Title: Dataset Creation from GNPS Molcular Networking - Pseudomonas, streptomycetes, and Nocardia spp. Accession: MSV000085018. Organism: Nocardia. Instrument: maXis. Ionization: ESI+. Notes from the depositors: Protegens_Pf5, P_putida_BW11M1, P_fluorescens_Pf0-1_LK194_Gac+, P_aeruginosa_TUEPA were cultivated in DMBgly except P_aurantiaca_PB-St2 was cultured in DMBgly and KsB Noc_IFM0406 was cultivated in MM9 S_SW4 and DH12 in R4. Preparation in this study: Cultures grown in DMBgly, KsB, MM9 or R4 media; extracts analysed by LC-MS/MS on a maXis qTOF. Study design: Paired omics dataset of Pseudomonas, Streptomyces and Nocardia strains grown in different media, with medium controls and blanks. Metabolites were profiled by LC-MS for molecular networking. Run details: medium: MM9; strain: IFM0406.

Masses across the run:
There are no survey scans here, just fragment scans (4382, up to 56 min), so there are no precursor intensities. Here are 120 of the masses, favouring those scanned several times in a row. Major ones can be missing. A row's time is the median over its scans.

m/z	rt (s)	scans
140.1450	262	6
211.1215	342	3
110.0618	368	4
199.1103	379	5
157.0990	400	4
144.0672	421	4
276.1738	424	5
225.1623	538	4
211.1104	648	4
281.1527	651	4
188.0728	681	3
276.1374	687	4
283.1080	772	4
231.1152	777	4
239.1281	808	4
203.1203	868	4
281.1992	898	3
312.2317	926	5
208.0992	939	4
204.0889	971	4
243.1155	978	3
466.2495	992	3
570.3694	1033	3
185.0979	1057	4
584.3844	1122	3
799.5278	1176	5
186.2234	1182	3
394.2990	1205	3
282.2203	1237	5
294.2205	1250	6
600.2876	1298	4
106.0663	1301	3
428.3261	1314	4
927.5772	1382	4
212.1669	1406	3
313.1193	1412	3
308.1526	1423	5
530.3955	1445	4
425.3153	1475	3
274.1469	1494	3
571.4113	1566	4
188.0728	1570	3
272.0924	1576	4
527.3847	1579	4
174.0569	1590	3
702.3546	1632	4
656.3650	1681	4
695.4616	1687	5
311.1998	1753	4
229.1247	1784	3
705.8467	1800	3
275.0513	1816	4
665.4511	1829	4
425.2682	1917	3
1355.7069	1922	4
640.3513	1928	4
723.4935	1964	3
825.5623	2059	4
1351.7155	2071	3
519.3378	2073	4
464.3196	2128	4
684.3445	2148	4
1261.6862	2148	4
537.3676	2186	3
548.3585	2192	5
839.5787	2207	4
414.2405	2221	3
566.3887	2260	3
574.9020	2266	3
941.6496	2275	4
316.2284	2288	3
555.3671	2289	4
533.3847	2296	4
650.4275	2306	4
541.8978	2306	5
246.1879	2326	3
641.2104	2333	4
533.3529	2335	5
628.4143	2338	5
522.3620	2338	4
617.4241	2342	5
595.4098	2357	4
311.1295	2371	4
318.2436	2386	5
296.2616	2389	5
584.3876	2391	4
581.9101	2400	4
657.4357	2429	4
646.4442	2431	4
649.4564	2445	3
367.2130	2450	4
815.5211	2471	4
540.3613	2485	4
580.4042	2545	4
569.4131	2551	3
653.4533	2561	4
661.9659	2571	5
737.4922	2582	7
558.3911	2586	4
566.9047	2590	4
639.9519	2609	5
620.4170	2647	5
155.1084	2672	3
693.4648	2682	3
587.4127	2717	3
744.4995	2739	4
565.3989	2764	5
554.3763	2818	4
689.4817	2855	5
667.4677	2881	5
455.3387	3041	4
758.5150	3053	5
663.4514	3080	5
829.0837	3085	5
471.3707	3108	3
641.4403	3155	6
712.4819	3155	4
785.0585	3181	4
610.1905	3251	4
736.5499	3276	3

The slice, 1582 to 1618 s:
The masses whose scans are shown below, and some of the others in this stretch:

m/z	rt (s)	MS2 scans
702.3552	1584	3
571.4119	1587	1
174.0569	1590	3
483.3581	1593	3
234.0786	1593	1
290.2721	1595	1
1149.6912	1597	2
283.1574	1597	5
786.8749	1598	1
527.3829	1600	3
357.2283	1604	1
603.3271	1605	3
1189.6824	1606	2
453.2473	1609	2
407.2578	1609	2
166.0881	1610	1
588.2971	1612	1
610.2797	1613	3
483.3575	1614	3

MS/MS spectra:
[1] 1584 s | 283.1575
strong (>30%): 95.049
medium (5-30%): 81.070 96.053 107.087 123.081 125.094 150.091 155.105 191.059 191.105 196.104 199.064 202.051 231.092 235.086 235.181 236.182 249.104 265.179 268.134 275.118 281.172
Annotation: Tentative composition C15H23O5+. This scan alone may not settle the call.
Annotated peaks:
123.081: C8H11O+ (loss of C7H12O4)
95.049: C6H7O+ (loss of C9H16O4)
81.070: C6H9+

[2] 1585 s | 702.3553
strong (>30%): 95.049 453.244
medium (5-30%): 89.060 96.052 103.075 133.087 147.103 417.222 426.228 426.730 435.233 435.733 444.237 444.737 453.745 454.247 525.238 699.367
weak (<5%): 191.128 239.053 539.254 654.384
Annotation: Low-mass fragments fit 133.087 C6H13O3+, 89.060 C4H9O2+.

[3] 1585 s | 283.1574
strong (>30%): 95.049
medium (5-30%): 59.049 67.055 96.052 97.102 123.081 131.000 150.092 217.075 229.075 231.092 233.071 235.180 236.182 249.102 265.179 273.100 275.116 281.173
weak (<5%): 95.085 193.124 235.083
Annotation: Tentative composition C15H23O5+.
Annotated peaks:
193.124: C12H17O2+ (loss of C3H6O3)
123.081: C8H11O+ (loss of C7H12O4)
97.102: C7H13+ (loss of C8H10O5)
95.085: C7H11+ (loss of C8H12O5)
95.049: C6H7O+ (loss of C9H16O4)
67.055: C5H7+
59.049: C3H7O+

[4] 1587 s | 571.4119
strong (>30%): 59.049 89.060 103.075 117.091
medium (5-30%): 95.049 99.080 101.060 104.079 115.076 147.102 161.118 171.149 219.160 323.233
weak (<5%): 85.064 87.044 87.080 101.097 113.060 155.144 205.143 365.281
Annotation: Ion C28H59O11+, likely [M+H]+ of C28H58O11; structure open.
Annotated peaks:
219.160: C11H23O4+
161.118: C8H17O3+
147.102: C7H15O3+
117.091: C6H13O2+
115.076: C6H11O2+
113.060: C6H9O2+
103.075: C5H11O2+
101.097: C6H13O+
101.060: C5H9O2+
99.080: C6H11O+
95.049: C6H7O+
89.060: C4H9O2+
87.080: C5H11O+
85.064: C5H9O+
59.049: C3H7O+

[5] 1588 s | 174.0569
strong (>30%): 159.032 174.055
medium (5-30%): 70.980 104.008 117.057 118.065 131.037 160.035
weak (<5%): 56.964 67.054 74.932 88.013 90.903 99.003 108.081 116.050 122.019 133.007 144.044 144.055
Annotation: Ion C10H8NO2+, likely [M+H]+ of C10H7NO2; structure open. This scan alone may not settle the call.
Annotated peaks:
174.055: C10H8NO2+ precursor
159.032: C9H5NO2+•
144.044: C9H6NO+ (loss of CH2O)
131.037: C8H5NO+•
118.065: C8H8N+ (loss of C2O2)

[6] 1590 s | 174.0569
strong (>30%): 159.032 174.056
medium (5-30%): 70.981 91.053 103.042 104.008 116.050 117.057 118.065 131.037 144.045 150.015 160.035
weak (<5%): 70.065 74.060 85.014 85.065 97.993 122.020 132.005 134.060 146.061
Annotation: Ion C10H8NO2+, likely [M+H]+ of C10H7NO2; structure open.
Annotated peaks:
174.056: C10H8NO2+ precursor
159.032: C9H5NO2+•
144.045: C9H6NO+ (loss of CH2O)
118.065: C8H8N+ (loss of C2O2)
117.057: C8H7N+•
116.050: C8H6N+ (loss of C2H2O2)
91.053: C7H7+ (loss of C3HNO2)

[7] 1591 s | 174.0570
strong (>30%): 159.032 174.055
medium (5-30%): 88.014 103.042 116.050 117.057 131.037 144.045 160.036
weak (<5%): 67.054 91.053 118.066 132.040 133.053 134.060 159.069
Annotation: The ion is C10H8NO2+.
Annotated peaks:
174.055: C10H8NO2+ precursor
159.032: C9H5NO2+•
144.045: C9H6NO+ (loss of CH2O)
131.037: C8H5NO+•
116.050: C8H6N+ (loss of C2H2O2)
103.042: C7H5N+•
91.053: C7H7+ (loss of C3HNO2)

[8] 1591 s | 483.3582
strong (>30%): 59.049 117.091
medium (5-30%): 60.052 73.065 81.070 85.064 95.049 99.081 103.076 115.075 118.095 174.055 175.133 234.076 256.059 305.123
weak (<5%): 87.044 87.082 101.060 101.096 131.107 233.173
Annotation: [M+H]+ of C24H50O9, probably PPG (8), CC(O)COC(C)COC(C)COC(C)COC(C)COC(C)COC(C)COC(C)CO. Likely class: Organooxygen compounds.
Candidates for C24H50O9 [M+H]+, with the chance of each:
PPG (8), CC(O)COC(C)COC(C)COC(C)COC(C)COC(C)COC(C)COC(C)CO, p=0.76
CC(O)COCC(C)OC(C)(C)OC(C)COCC(C)OC(C)(C)OC(C)COCC(C)O, p=0.04
other, p=0.20
Annotated peaks:
233.173: C12H25O4+
175.133: C9H19O3+
131.107: C7H15O2+
117.091: C6H13O2+
115.075: C6H11O2+
103.076: C5H11O2+ (piece *C(C)OCC(C)O)
101.096: C6H13O+
101.060: C5H9O2+
99.081: C6H11O+
95.049: C6H7O+
87.082: C5H11O+
87.044: C4H7O2+
85.064: C5H9O+
81.070: C6H9+
73.065: C4H9O+
59.049: C3H7O+

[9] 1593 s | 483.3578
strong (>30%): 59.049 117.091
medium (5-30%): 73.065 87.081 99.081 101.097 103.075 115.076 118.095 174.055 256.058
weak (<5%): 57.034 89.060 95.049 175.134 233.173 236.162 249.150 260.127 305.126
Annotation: [M+H]+ of C24H50O9, probably PPG (8), CC(O)COC(C)COC(C)COC(C)COC(C)COC(C)COC(C)COC(C)CO. Likely class: Organooxygen compounds.
Candidates for C24H50O9 [M+H]+, with the chance of each:
PPG (8), CC(O)COC(C)COC(C)COC(C)COC(C)COC(C)COC(C)COC(C)CO, p=0.77
CC(O)COCC(C)OC(C)(C)OC(C)COCC(C)OC(C)(C)OC(C)COCC(C)O, p=0.04
other, p=0.19
Annotated peaks:
175.134: C9H19O3+
117.091: C6H13O2+
115.076: C6H11O2+
103.075: C5H11O2+ (piece *C(C)OCC(C)O)
101.097: C6H13O+
99.081: C6H11O+
95.049: C6H7O+
89.060: C4H9O2+ (piece *COC(C)CO)
87.081: C5H11O+
73.065: C4H9O+
59.049: C3H7O+

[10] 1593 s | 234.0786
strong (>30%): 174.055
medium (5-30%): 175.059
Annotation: Ion C12H12NO4+, likely [M+H]+ of C12H11NO4; structure open.
Candidates for C12H11NO4 [M+H]+, with the chance of each:
2-(1,3-dioxoisoindol-2-yl)ethyl acetate, CC(=O)OCCN1C(=O)c2ccccc2C1=O, p=0.11
other, p=0.89
Annotated peaks:
174.055: C10H8NO2+ (loss of C2H4O2)

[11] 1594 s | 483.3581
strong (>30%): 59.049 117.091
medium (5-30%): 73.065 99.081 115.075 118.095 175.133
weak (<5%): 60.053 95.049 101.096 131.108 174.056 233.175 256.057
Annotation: [M+H]+ of C24H50O9, probably PPG (8), CC(O)COC(C)COC(C)COC(C)COC(C)COC(C)COC(C)COC(C)CO. Likely class: Organooxygen compounds.
Candidates for C24H50O9 [M+H]+, with the chance of each:
PPG (8), CC(O)COC(C)COC(C)COC(C)COC(C)COC(C)COC(C)COC(C)CO, p=0.78
CC(O)COCC(C)OC(C)(C)OC(C)COCC(C)OC(C)(C)OC(C)COCC(C)O, p=0.04
other, p=0.18
Annotated peaks:
175.133: C9H19O3+
117.091: C6H13O2+
115.075: C6H11O2+
101.096: C6H13O+
99.081: C6H11O+
95.049: C6H7O+
73.065: C4H9O+
59.049: C3H7O+

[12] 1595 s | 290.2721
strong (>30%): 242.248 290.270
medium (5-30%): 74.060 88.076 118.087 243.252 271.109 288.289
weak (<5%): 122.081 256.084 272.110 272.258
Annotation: Ion C16H36NO3+, likely [M+H]+ of C16H35NO3; structure open. Likely class: Organonitrogen compounds.
Candidates for C16H35NO3 [M+H]+, with the chance of each:
N,N-bis(2-hydroxyethyl)dodecan-1-amine oxide, CCCCCCCCCCCC[N+]([O-])(CCO)CCO, p=0.46
other, p=0.54
Annotated peaks:
290.270: C16H36NO3+ precursor
272.258: C16H34NO2+ (loss of H2O)
242.248: C15H32NO+ (loss of CH4O2)
122.081: C4H12NO3+ (loss of C12H24)
118.087: C5H12NO2+ (loss of C11H24O)
88.076: C4H10NO+
74.060: C3H8NO+

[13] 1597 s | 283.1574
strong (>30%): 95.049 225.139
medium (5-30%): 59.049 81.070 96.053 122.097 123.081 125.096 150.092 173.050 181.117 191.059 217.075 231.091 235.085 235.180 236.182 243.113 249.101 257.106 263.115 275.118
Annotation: Likely metal adduct ion.

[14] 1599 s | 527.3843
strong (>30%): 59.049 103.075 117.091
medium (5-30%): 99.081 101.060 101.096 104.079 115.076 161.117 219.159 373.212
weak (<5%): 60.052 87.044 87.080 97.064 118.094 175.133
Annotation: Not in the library, but it fragments like PPG (8) (CC(O)COC(C)COC(C)COC(C)COC(C)COC(C)COC(C)COC(C)CO) offset by +44.0262 = +C2H4O. 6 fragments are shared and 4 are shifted. Ion C26H55O10+, neutral C26H54O10. The formula is firmer than the structure.
Annotated peaks:
219.159: C11H23O4+
175.133: C9H19O3+
161.117: C8H17O3+
117.091: C6H13O2+
115.076: C6H11O2+
103.075: C5H11O2+
101.096: C6H13O+
101.060: C5H9O2+
99.081: C6H11O+
59.049: C3H7O+

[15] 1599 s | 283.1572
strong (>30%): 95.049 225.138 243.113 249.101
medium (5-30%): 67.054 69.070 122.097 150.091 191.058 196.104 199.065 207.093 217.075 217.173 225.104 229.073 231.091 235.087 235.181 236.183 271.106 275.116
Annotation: Likely metal adduct ion.

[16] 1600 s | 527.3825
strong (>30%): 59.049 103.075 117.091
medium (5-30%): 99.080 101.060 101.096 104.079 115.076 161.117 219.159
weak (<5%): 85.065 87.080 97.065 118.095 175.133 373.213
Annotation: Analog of PPG (8) (CC(O)COC(C)COC(C)COC(C)COC(C)COC(C)COC(C)COC(C)CO); mass difference +44.0262, +C2H4O. (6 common, 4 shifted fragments) Likely C26H54O10, observed as [M+H]+. The formula is firmer than the structure.
Annotated peaks:
219.159: C11H23O4+
175.133: C9H19O3+
161.117: C8H17O3+
117.091: C6H13O2+
115.076: C6H11O2+
103.075: C5H11O2+
101.096: C6H13O+
101.060: C5H9O2+
99.080: C6H11O+
59.049: C3H7O+

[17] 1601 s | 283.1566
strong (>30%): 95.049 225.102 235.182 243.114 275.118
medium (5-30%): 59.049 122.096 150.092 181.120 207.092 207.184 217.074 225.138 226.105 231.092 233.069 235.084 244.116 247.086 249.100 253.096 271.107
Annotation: Likely metal adduct ion.

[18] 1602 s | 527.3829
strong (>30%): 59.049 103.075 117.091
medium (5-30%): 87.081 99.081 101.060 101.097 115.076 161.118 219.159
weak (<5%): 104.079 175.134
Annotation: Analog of PPG (8) (CC(O)COC(C)COC(C)COC(C)COC(C)COC(C)COC(C)COC(C)CO); mass difference +44.0262, +C2H4O. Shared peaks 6, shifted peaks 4. That gives C26H54O10 ([M+H]+). The scaffold is a hypothesis.
Annotated peaks:
219.159: C11H23O4+
175.134: C9H19O3+
161.118: C8H17O3+
117.091: C6H13O2+
115.076: C6H11O2+
103.075: C5H11O2+
101.097: C6H13O+
101.060: C5H9O2+
99.081: C6H11O+
59.049: C3H7O+

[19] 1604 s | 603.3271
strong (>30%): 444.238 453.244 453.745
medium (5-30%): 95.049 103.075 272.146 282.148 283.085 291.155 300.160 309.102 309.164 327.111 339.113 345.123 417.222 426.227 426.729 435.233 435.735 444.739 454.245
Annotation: Not annotated.

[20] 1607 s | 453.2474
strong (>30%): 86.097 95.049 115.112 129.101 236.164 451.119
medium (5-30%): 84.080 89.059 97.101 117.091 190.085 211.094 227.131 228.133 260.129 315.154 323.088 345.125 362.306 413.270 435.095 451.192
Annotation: Low-mass fragments fit 97.101 C7H13+, 89.059 C4H9O2+, 86.097 C5H12N+, 84.080 C5H10N+. Possible markers: 89.059 (polyethylene glycol unit), 86.097 (leucine or isoleucine immonium), 84.080 (lysine or pipecolate immonium).

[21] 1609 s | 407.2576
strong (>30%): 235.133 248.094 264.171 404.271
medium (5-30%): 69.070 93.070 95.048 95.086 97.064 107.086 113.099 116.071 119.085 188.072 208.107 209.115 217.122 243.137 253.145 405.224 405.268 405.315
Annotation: Low-mass fragments fit 119.085 C9H11+, 116.071 C5H10NO2+, 107.086 C8H11+, 95.086 C7H11+, 93.070 C7H9+, 69.070 C5H9+. Candidate ion formulas, none certain: C22H35N2O5+ 0.13.

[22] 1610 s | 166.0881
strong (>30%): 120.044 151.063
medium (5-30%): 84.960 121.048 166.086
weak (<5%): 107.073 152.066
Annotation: Ion C9H12NO2+, likely [M+H]+ of C9H11NO2; structure open.
Candidates for C9H11NO2 [M+H]+, with the chance of each:
methyl 4-(methylamino)benzoate, CNc1ccc(C(=O)OC)cc1, p=0.48
4-(Dimethylamino)benzoic acid, CN(C)c1ccc(C(=O)O)cc1, p=0.08
other, p=0.44
Annotated peaks:
166.086: C9H12NO2+ precursor
151.063: C8H9NO2+•
120.044: C7H6NO+ (loss of C2H6O)

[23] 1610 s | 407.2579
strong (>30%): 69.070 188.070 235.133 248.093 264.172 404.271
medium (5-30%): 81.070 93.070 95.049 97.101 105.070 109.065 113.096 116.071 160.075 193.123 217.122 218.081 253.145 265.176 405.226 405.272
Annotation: Low-mass fragments fit 116.071 C5H10NO2+, 105.070 C8H9+, 97.101 C7H13+, 93.070 C7H9+, 81.070 C6H9+, 69.070 C5H9+.

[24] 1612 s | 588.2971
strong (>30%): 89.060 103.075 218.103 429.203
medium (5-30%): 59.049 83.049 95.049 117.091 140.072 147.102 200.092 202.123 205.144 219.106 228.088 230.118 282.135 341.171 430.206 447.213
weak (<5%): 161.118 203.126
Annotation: Low-mass fragments fit 140.072 C7H10NO2+, 89.060 C4H9O2+, 59.049 C3H7O+. Possible markers: 89.060 (polyethylene glycol unit).

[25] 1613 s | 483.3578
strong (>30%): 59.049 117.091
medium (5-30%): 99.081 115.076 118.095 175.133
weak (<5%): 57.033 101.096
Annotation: [M+H]+ of C24H50O9, probably PPG (8), CC(O)COC(C)COC(C)COC(C)COC(C)COC(C)COC(C)COC(C)CO. Likely class: Organooxygen compounds.
Candidates for C24H50O9 [M+H]+, with the chance of each:
PPG (8), CC(O)COC(C)COC(C)COC(C)COC(C)COC(C)COC(C)COC(C)CO, p=0.80
CC(O)COCC(C)OC(C)(C)OC(C)COCC(C)OC(C)(C)OC(C)COCC(C)O, p=0.04
other, p=0.16
Annotated peaks:
175.133: C9H19O3+
117.091: C6H13O2+
115.076: C6H11O2+
101.096: C6H13O+
99.081: C6H11O+
59.049: C3H7O+

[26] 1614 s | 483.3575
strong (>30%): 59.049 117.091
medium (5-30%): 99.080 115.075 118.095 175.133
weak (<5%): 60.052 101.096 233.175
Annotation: Level 2: PPG (8) | C24H50O9 | [M+H]+ | CC(COC(C)CO)OCC(C)OCC(C)OCC(C)OCC(C)OCC(C)OCC(C)O.
Annotated peaks:
233.175: C12H25O4+
175.133: C9H19O3+
117.091: C6H13O2+
115.075: C6H11O2+
101.096: C6H13O+
99.080: C6H11O+
59.049: C3H7O+

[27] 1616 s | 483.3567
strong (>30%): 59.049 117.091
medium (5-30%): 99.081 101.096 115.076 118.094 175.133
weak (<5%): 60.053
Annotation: Level 2: PPG (8) | C24H50O9 | [M+H]+ | CC(O)COC(C)COC(C)COC(C)COC(C)COC(C)COC(C)COC(C)CO. Compound class: Organooxygen compounds.
Annotated peaks:
175.133: C9H19O3+
117.091: C6H13O2+
115.076: C6H11O2+
101.096: C6H13O+
99.081: C6H11O+
59.049: C3H7O+

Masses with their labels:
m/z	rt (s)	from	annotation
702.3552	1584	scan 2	unknown
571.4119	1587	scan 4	probably C28H58O11 [M+H]+
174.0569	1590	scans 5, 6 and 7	probably C10H7NO2 [M+H]+
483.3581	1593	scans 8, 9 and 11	likely PPG (8), C24H50O9 [M+H]+, usually a lab contaminant
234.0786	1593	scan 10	probably C12H11NO4 [M+H]+
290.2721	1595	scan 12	probably C16H35NO3 [M+H]+
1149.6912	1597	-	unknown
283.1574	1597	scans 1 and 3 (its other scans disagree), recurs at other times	tentatively C15H23O5+ (perhaps background, or a peak's tail)
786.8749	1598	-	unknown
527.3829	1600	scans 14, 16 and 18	probably C26H54O10 [M+H]+
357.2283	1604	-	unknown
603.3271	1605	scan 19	unknown
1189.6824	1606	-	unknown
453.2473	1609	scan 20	unknown
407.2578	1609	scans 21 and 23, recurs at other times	unknown (perhaps background, or a peak's tail)
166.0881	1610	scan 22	probably C9H11NO2 [M+H]+
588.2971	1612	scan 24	unknown
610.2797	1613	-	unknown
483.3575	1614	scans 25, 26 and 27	likely PPG (8), C24H50O9 [M+H]+, usually a lab contaminant